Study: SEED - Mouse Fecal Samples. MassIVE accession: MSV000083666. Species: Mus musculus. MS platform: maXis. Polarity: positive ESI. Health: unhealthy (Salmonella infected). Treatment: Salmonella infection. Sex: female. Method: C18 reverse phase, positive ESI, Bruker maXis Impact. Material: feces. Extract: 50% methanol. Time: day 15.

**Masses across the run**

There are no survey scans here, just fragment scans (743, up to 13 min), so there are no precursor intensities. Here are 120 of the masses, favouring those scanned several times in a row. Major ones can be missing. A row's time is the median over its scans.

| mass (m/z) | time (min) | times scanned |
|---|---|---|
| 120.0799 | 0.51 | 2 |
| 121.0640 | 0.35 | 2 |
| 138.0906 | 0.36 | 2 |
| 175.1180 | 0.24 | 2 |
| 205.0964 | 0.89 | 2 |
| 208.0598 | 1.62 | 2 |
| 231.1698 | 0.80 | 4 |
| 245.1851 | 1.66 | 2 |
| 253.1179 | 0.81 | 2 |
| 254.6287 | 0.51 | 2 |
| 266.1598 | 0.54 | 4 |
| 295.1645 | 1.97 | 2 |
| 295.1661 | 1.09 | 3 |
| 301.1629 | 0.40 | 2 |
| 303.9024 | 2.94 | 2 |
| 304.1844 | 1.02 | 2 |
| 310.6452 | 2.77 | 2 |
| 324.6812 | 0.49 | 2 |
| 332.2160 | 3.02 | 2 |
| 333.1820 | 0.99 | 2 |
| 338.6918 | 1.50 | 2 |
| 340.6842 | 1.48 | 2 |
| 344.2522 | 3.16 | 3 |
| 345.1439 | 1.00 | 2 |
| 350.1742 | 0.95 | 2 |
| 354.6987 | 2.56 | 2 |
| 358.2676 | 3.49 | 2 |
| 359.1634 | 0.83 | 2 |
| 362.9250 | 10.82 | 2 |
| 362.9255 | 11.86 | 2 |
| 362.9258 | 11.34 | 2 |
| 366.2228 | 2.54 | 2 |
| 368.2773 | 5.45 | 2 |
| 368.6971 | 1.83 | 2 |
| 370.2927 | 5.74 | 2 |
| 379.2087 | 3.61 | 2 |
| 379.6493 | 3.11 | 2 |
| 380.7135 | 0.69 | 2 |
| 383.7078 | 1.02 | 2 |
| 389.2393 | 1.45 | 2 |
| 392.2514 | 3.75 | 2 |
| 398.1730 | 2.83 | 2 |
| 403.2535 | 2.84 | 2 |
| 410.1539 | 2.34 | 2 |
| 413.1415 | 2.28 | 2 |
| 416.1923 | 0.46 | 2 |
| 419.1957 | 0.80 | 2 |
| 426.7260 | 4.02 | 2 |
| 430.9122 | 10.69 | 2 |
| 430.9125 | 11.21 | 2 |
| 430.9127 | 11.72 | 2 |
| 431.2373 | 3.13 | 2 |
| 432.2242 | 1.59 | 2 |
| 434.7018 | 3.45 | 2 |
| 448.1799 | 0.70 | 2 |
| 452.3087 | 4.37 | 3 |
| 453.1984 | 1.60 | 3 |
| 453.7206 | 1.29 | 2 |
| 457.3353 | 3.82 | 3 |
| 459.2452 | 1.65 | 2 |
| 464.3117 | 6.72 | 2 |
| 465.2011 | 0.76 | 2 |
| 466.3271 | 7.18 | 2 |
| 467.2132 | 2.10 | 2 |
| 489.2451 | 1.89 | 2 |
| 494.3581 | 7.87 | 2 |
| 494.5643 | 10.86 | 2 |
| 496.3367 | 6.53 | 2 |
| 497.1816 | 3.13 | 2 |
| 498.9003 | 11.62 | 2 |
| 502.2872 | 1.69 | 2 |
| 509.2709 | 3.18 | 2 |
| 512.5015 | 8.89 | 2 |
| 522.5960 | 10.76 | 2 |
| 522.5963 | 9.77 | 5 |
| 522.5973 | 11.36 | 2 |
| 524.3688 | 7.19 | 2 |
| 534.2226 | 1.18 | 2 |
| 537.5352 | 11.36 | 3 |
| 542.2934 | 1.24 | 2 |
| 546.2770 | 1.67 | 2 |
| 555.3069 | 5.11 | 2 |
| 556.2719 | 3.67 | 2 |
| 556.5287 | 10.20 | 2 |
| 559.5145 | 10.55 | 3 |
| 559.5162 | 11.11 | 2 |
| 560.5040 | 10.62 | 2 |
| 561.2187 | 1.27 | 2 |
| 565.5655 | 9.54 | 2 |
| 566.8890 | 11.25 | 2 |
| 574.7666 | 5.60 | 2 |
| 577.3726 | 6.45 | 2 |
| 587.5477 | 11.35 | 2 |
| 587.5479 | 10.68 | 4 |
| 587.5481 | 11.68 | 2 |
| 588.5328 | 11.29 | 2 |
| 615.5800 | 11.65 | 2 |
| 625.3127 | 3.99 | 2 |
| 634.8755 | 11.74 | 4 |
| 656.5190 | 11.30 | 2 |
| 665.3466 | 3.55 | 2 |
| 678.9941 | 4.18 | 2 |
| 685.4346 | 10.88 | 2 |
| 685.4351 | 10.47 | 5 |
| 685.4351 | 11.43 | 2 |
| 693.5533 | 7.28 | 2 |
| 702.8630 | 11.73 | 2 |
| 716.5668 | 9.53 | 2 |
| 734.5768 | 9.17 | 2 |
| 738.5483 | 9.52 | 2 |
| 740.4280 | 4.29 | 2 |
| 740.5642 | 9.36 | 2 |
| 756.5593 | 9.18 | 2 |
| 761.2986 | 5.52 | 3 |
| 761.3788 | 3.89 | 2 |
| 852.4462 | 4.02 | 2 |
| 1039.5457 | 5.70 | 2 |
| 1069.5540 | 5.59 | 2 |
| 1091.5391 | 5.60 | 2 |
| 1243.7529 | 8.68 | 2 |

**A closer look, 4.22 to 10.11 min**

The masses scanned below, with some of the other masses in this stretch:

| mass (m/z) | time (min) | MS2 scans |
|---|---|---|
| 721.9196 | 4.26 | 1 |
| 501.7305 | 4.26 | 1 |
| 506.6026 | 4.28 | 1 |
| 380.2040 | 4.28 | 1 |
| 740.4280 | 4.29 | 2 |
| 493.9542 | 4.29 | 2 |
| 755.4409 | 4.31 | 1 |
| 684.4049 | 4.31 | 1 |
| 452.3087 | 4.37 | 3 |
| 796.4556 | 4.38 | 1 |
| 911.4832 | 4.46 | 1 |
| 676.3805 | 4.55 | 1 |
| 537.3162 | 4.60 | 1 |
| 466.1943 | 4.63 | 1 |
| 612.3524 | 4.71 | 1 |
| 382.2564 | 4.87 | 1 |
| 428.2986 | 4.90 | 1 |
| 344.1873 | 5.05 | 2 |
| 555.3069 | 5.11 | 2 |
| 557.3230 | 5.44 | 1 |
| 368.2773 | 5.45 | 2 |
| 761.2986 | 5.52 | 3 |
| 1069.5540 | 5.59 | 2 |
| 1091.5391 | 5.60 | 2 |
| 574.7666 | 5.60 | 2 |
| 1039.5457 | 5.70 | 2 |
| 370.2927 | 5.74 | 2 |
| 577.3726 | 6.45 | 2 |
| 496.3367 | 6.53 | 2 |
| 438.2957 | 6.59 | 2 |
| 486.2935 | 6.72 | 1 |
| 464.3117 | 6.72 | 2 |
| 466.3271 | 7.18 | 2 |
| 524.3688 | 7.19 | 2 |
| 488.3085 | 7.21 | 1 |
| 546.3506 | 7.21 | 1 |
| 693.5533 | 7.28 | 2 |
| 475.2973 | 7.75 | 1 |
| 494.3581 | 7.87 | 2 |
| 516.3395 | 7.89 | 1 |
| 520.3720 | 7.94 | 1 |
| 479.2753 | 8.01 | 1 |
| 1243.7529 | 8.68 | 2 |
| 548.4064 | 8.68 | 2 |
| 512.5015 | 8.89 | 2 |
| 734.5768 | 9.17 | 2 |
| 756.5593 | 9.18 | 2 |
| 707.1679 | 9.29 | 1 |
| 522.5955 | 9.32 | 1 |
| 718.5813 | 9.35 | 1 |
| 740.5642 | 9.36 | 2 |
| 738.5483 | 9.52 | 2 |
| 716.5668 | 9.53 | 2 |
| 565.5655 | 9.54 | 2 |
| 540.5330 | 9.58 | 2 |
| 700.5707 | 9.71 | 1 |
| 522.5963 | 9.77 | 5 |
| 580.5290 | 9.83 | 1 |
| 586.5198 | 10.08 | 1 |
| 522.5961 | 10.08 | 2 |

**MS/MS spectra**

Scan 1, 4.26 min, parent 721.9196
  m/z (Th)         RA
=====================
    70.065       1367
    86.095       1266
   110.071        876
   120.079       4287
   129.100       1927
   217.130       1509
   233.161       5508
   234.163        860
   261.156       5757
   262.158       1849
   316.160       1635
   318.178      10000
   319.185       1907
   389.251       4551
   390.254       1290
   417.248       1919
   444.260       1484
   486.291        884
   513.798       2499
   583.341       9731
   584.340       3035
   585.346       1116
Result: By mass alone: 86.095 C5H12N+, 70.065 C4H8N+.

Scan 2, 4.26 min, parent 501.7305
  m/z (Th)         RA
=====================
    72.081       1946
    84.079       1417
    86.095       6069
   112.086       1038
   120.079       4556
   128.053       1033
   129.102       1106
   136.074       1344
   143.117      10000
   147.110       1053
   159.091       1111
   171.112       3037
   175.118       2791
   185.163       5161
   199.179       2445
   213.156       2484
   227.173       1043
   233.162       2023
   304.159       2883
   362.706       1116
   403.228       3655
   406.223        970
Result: By mass alone: 112.086 C5H10N3+, 86.095 C5H12N+, 84.079 C5H10N+, 72.081 C4H10N+.

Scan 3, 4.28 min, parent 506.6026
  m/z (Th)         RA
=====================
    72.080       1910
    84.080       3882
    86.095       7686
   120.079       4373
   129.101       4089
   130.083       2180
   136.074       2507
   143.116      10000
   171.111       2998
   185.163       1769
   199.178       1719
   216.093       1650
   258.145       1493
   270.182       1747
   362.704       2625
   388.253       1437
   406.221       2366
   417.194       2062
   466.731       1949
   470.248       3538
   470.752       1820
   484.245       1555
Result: By mass alone: 86.095 C5H12N+, 84.080 C5H10N+, 72.080 C4H10N+.

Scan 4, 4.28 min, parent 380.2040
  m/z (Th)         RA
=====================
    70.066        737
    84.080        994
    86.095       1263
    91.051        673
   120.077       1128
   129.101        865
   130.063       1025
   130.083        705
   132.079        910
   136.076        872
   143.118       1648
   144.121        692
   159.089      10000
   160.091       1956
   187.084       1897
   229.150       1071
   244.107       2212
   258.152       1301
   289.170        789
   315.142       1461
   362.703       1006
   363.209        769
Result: By mass alone: 143.118 C7H15N2O+, 132.079 C9H10N+, 86.095 C5H12N+, 84.080 C5H10N+, 70.066 C4H8N+.

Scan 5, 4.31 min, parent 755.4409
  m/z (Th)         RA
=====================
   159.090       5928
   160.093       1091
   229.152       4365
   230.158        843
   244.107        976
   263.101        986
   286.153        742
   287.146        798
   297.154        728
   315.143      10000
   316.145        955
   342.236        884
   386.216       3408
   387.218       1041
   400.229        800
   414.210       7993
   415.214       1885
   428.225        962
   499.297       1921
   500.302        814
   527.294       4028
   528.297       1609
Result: By mass alone: 159.090 C10H11N2+.

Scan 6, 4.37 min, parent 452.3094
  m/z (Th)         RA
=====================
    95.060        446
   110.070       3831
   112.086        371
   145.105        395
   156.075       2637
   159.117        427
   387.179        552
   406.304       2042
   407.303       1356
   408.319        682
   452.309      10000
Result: Ion C24H42N3O5+, likely [M+H]+ of C24H41N3O5; structure open. Likely class: Carboxylic acids and derivatives.
Chance of each structure for C24H41N3O5 [M+H]+: O=C(O)CCCCCCCCCCCCCCCCC(=O)NC(Cc1cnc[nH]1)C(=O)O (in silico), p=0.12 | O=C(CCCCCCCC1OC1CCCCCCCCO)NC(Cc1cnc[nH]1)C(=O)O (in silico), p=0.04 | none of these, p=0.84

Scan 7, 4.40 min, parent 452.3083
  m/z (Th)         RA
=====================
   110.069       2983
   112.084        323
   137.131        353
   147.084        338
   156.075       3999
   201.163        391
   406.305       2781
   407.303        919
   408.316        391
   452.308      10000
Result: Assigned ions: 156.075 C6H10N3O2+, 110.069 C5H8N3+. Ion C24H42N3O5+, likely [M+H]+ of C24H41N3O5; structure open. Likely class: Carboxylic acids and derivatives.
Chance of each structure for C24H41N3O5 [M+H]+: O=C(O)CCCCCCCCCCCCCCCCC(=O)NC(Cc1cnc[nH]1)C(=O)O (in silico), p=0.12 | O=C(CCCCCCCC1OC1CCCCCCCCO)NC(Cc1cnc[nH]1)C(=O)O (in silico), p=0.04 | none of these, p=0.84

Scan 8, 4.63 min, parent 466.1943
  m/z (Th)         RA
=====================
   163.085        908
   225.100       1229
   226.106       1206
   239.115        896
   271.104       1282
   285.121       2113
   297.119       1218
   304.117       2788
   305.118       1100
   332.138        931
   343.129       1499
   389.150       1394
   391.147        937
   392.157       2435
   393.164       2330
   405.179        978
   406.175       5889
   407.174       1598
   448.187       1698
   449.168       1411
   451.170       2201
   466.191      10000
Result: Ion C25H28N3O6+, likely [M+H]+ of C25H27N3O6; structure open.
Chance of each structure for C25H27N3O6 [M+H]+: Uroerythrin, C=CC1=C(C)C(=O)N=C1C=c1[nH]c(=Cc2[nH]c(O)c(C)c2CCC(=O)O)c(CCC(=O)O)c1C, p=0.34 | C=CC1=C(C)C(=O)NC1=Cc1[nH]c(C=C2NC(=O)C(C)=C2CCC(=O)O)c(CCC(=O)O)c1C, p=0.11 | C=CC1=C(C)C(=Cc2[nH]c(C=C3NC(=O)C(C)=C3CCC(=O)O)c(CCC(=O)O)c2C)NC1=O, p=0.10 | C=CC1=C(C)C(C=c2[nH]c(=Cc3[nH]c(O)c(C)c3CCC(=O)O)c(CCC(=O)O)c2C)=NC1=O, p=0.07 | C=Cc1c(C=c2[nH]c(=CC3=NC(=O)C(C)=C3CCC(=O)O)c(CCC(=O)O)c2C)[nH]c(O)c1C, p=0.05 | none of these, p=0.33

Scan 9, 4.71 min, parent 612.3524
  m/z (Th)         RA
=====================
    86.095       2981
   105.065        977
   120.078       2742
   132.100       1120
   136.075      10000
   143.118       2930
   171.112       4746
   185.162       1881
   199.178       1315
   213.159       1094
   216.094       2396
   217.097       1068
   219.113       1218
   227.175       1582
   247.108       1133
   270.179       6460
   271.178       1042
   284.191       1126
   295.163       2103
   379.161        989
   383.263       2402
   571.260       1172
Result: By mass alone: 143.118 C7H15N2O+, 86.095 C5H12N+.

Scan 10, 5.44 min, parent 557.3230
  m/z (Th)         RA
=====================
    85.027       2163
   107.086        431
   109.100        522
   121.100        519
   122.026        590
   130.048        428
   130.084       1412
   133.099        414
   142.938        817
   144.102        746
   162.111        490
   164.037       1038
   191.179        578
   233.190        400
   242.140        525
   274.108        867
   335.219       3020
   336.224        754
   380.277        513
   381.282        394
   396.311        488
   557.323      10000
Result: By mass alone: 144.102 C7H14NO2+, 121.100 C9H13+, 109.100 C8H13+, 85.027 C4H5O2+.

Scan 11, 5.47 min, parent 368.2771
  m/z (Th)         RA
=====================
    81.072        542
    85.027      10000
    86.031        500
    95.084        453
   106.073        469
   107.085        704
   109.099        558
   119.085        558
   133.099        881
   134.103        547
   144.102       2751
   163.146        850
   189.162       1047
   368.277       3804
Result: The ion is C21H38NO4+. Likely class: Fatty Acyls.

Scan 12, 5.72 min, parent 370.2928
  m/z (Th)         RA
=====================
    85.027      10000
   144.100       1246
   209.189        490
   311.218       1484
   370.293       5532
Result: Fragments are those of a acylcarnitine. Mass fits CAR 14:1, C21H39NO4, as [M+H]+. Double-bond position and branching are not determined.

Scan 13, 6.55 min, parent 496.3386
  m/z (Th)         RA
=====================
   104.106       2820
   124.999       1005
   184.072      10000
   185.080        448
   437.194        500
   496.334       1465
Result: Assigned product ions: 185.080 C9H13O4+, 184.072 C5H15NO4P+, 124.999 C2H6O4P+, 104.106 C5H14NO+. Level 3: LPC 16:0 | C24H50NO7P | [M+H]+.

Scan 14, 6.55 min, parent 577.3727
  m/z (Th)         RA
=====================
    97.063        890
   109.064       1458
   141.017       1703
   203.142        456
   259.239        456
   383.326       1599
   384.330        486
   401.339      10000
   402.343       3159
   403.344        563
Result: Ion C33H53O8+, likely [M+H]+ of C33H52O8; structure open. Likely class: Steroids and steroid derivatives.
Chance of each structure for C33H52O8 [M+H]+: CC(CCCC(C)C1CCC2C3CCC4=CC(=O)CCC4(C)C3CCC12C)COC1OC(C(=O)O)C(O)C(O)C1O (in silico), p=0.13 | none of these, p=0.87

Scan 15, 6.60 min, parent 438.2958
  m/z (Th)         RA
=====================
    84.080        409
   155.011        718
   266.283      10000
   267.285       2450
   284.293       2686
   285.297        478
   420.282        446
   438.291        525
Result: Fragments: 284.293 C18H38NO+, 266.283 C18H36N+. [M+H]+ of LPE O-16:1, C21H44NO6P; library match, given at the level the spectrum supports. Belongs to ether lysophosphatidylethanolamine.

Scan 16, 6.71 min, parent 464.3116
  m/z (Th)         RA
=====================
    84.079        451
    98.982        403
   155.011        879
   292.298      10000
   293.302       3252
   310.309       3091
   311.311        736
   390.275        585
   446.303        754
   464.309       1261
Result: Ion C23H47NO6P+, likely [M+H]+ of C23H46NO6P; structure open. Likely class: Glycerophospholipids.
Chance of each structure for C23H46NO6P [M+H]+: CCCCCC=CCC=CCCCCCCCCNCCOP(=O)(O)OCC(O)CO (in silico), p=0.14 | none of these, p=0.86

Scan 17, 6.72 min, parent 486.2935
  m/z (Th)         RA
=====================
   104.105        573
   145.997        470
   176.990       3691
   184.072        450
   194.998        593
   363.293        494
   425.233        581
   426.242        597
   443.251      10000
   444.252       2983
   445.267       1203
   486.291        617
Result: Elutes with scan 16, and together they fit one molecule, C23H46NO6P, as [M+H]+ there and [M+Na]+ here. Likely the lipid LPE O-18:2 (C23H46NO6P, [M+Na]+).

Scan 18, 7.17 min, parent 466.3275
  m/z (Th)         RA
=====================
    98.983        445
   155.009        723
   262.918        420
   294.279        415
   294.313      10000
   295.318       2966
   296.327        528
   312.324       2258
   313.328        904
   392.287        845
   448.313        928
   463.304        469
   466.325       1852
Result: Fragments: 448.313 C23H47NO5P+, 392.287 C20H43NO4P+, 312.324 C20H42NO+, 294.313 C20H40N+, 155.009 C3H8O5P+, 98.983 H4O4P+. Ion C23H49NO6P+, likely [M+H]+ of C23H48NO6P; structure open. Likely class: Glycerophospholipids.
Chance of each structure for C23H48NO6P [M+H]+: CCCCCCCCC=CCCCCCCCCNCCOP(=O)(O)OCC(O)CO (in silico), p=0.09 | none of these, p=0.91

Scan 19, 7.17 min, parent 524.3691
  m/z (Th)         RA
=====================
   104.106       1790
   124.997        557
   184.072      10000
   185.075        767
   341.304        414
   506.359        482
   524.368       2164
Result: lysophosphatidylcholine; LPC 18:0; C26H54NO7P; [M+H]+. Branching and the place of the chain on the backbone are not determined.

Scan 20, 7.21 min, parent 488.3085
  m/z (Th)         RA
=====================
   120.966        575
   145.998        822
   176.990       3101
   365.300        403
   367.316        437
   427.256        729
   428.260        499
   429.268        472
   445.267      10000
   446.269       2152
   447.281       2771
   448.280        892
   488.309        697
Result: Appears at about the same time as scan 18, and together they fit one molecule, C23H48NO6P, as [M+H]+ there and [M+Na]+ here. Peaks explained: 445.267 C21H43NaO6P+, 176.990 C3H7NaO5P+. Tentatively the lipid LPE O-18:1 (C23H48NO6P, [M+Na]+).

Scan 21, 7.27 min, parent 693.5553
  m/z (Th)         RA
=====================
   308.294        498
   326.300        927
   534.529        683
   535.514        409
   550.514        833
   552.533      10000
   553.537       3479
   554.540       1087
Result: Lipid PE-Cer 35:0;O3 (C37H77N2O7P, [M+H]+); chains and positions are not fixed.

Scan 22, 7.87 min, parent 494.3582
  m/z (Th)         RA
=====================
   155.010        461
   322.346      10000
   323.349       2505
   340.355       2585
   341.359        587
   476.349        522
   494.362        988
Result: [M+H]+ of LPE O-20:1, C25H52NO6P; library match, given at the level the spectrum supports. Double-bond position and branching are not determined. Class: ether lysophosphatidylethanolamine.

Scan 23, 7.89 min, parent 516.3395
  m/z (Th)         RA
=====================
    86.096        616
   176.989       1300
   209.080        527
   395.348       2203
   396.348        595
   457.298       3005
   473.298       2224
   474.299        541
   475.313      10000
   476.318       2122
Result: Appears at about the same time as scan 22, and together they fit one molecule, C25H52NO6P, as [M+H]+ there and [M+Na]+ here. That would make the ion C25H52NNaO6P+.

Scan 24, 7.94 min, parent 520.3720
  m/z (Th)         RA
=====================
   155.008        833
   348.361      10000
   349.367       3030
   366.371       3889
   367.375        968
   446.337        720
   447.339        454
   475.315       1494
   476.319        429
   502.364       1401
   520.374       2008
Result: Likely the lipid LPE O-22:2 (C27H54NO6P, [M+H]+).

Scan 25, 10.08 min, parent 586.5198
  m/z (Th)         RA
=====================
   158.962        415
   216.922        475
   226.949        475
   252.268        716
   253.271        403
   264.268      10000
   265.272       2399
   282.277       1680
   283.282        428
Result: Likely the lipid Cer 38:5;O2 (C38H67NO3, [M+H]+). This scan alone may not settle the call.

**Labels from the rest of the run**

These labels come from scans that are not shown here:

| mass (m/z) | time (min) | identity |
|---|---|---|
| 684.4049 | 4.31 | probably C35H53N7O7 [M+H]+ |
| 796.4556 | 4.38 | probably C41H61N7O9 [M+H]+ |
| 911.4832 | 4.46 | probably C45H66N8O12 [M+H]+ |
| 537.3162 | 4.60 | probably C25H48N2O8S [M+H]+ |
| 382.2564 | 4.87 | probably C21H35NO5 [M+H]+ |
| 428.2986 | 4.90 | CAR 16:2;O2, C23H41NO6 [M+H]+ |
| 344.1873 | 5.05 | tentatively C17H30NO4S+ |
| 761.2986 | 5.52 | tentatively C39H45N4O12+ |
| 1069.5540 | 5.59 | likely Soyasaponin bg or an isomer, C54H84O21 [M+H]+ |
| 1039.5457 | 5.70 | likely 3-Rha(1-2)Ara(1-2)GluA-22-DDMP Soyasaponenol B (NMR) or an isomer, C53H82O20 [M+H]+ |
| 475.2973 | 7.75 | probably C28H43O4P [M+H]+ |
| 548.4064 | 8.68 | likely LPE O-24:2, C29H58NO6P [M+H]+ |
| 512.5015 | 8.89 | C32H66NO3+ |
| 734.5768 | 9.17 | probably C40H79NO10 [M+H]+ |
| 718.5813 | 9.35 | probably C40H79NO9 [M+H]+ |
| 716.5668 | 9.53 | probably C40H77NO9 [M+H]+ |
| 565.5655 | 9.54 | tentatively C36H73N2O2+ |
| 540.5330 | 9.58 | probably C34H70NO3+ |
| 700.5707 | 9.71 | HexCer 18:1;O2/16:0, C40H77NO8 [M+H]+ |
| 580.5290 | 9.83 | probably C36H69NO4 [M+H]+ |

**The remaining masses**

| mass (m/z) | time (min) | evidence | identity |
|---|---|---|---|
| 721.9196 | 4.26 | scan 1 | unlabelled |
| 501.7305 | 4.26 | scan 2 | unlabelled |
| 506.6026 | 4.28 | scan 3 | unlabelled |
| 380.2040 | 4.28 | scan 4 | unlabelled |
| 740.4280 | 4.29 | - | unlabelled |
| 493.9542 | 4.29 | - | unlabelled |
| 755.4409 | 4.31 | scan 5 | unlabelled |
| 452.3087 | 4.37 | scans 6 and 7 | probably C24H41N3O5 [M+H]+ |
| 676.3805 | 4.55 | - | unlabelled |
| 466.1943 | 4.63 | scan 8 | probably C25H27N3O6 [M+H]+ |
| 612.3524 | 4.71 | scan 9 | unlabelled |
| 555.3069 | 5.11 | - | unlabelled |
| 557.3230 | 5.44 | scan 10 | unlabelled |
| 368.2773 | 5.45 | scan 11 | C21H38NO4+ |
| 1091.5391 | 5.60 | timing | probably [M+Na]+ of the molecule that gives 1069.5540 (likely Soyasaponin bg or an isomer) |
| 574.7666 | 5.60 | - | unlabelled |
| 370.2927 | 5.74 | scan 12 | CAR 14:1, C21H39NO4 [M+H]+ |
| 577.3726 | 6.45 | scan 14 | probably C33H52O8 [M+H]+ |
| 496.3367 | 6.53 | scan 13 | LPC 16:0, C24H50NO7P [M+H]+ |
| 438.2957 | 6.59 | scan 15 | putatively LPE O-16:1, C21H44NO6P [M+H]+ |
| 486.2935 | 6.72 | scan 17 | likely LPE O-18:2, C23H46NO6P [M+Na]+ |
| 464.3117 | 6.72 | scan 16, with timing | probably [M+H]+ of the molecule that gives 486.2935 (likely LPE O-18:2) |
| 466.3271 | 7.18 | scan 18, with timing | probably [M+H]+ of the molecule that gives 488.3085 (tentatively LPE O-18:1) |
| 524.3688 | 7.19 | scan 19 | LPC 18:0, C26H54NO7P [M+H]+ |
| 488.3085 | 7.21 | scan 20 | tentatively LPE O-18:1, C23H48NO6P [M+Na]+ |
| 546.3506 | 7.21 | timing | probably [M+Na]+ of the molecule that gives 524.3688 (LPC 18:0) |
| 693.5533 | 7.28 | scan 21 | PE-Cer 35:0;O3, C37H77N2O7P [M+H]+ |
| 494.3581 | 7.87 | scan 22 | putatively LPE O-20:1, C25H52NO6P [M+H]+ |
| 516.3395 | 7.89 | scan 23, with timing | probably [M+Na]+ of the molecule that gives 494.3581 (putatively LPE O-20:1) |
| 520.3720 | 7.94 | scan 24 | likely LPE O-22:2, C27H54NO6P [M+H]+ |
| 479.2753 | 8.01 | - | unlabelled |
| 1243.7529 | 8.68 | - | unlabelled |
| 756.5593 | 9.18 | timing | probably [M+Na]+ of the molecule that gives 734.5768 (C40H79NO10) |
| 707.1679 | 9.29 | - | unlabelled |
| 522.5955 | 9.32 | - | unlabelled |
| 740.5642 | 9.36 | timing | probably [M+Na]+ of the molecule that gives 718.5813 (C40H79NO9) |
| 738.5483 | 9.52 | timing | probably [M+Na]+ of the molecule that gives 716.5668 (C40H77NO9) |
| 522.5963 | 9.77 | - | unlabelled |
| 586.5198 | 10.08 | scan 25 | likely Cer 38:5;O2, C38H67NO3 [M+H]+ |
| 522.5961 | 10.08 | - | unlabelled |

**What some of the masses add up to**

- At 5.59 min, 2 masses probably come from one molecule, likely Soyasaponin bg or an isomer (C54H84O21): 1069.5540 [M+H]+ and 1091.5391 [M+Na]+.
- At 6.72 min, 2 masses probably come from one molecule, likely LPE O-18:2 (C23H46NO6P): 486.2935 [M+Na]+ and 464.3117 [M+H]+.
- At 7.19 min, 2 masses probably come from one molecule, LPC 18:0 (C26H54NO7P): 524.3688 [M+H]+ and 546.3506 [M+Na]+.
- At 7.21 min, 2 masses probably come from one molecule, tentatively LPE O-18:1 (C23H48NO6P): 488.3085 [M+Na]+ and 466.3271 [M+H]+.
- At 7.87 min, 2 masses probably come from one molecule, putatively LPE O-20:1 (C25H52NO6P): 494.3581 [M+H]+ and 516.3395 [M+Na]+.
- At 9.17 min, 2 masses probably come from one molecule, C40H79NO10: 734.5768 [M+H]+ and 756.5593 [M+Na]+.
- At 9.35 min, 2 masses probably come from one molecule, C40H79NO9: 718.5813 [M+H]+ and 740.5642 [M+Na]+.
- At 9.53 min, 2 masses probably come from one molecule, C40H77NO9: 716.5668 [M+H]+ and 738.5483 [M+Na]+.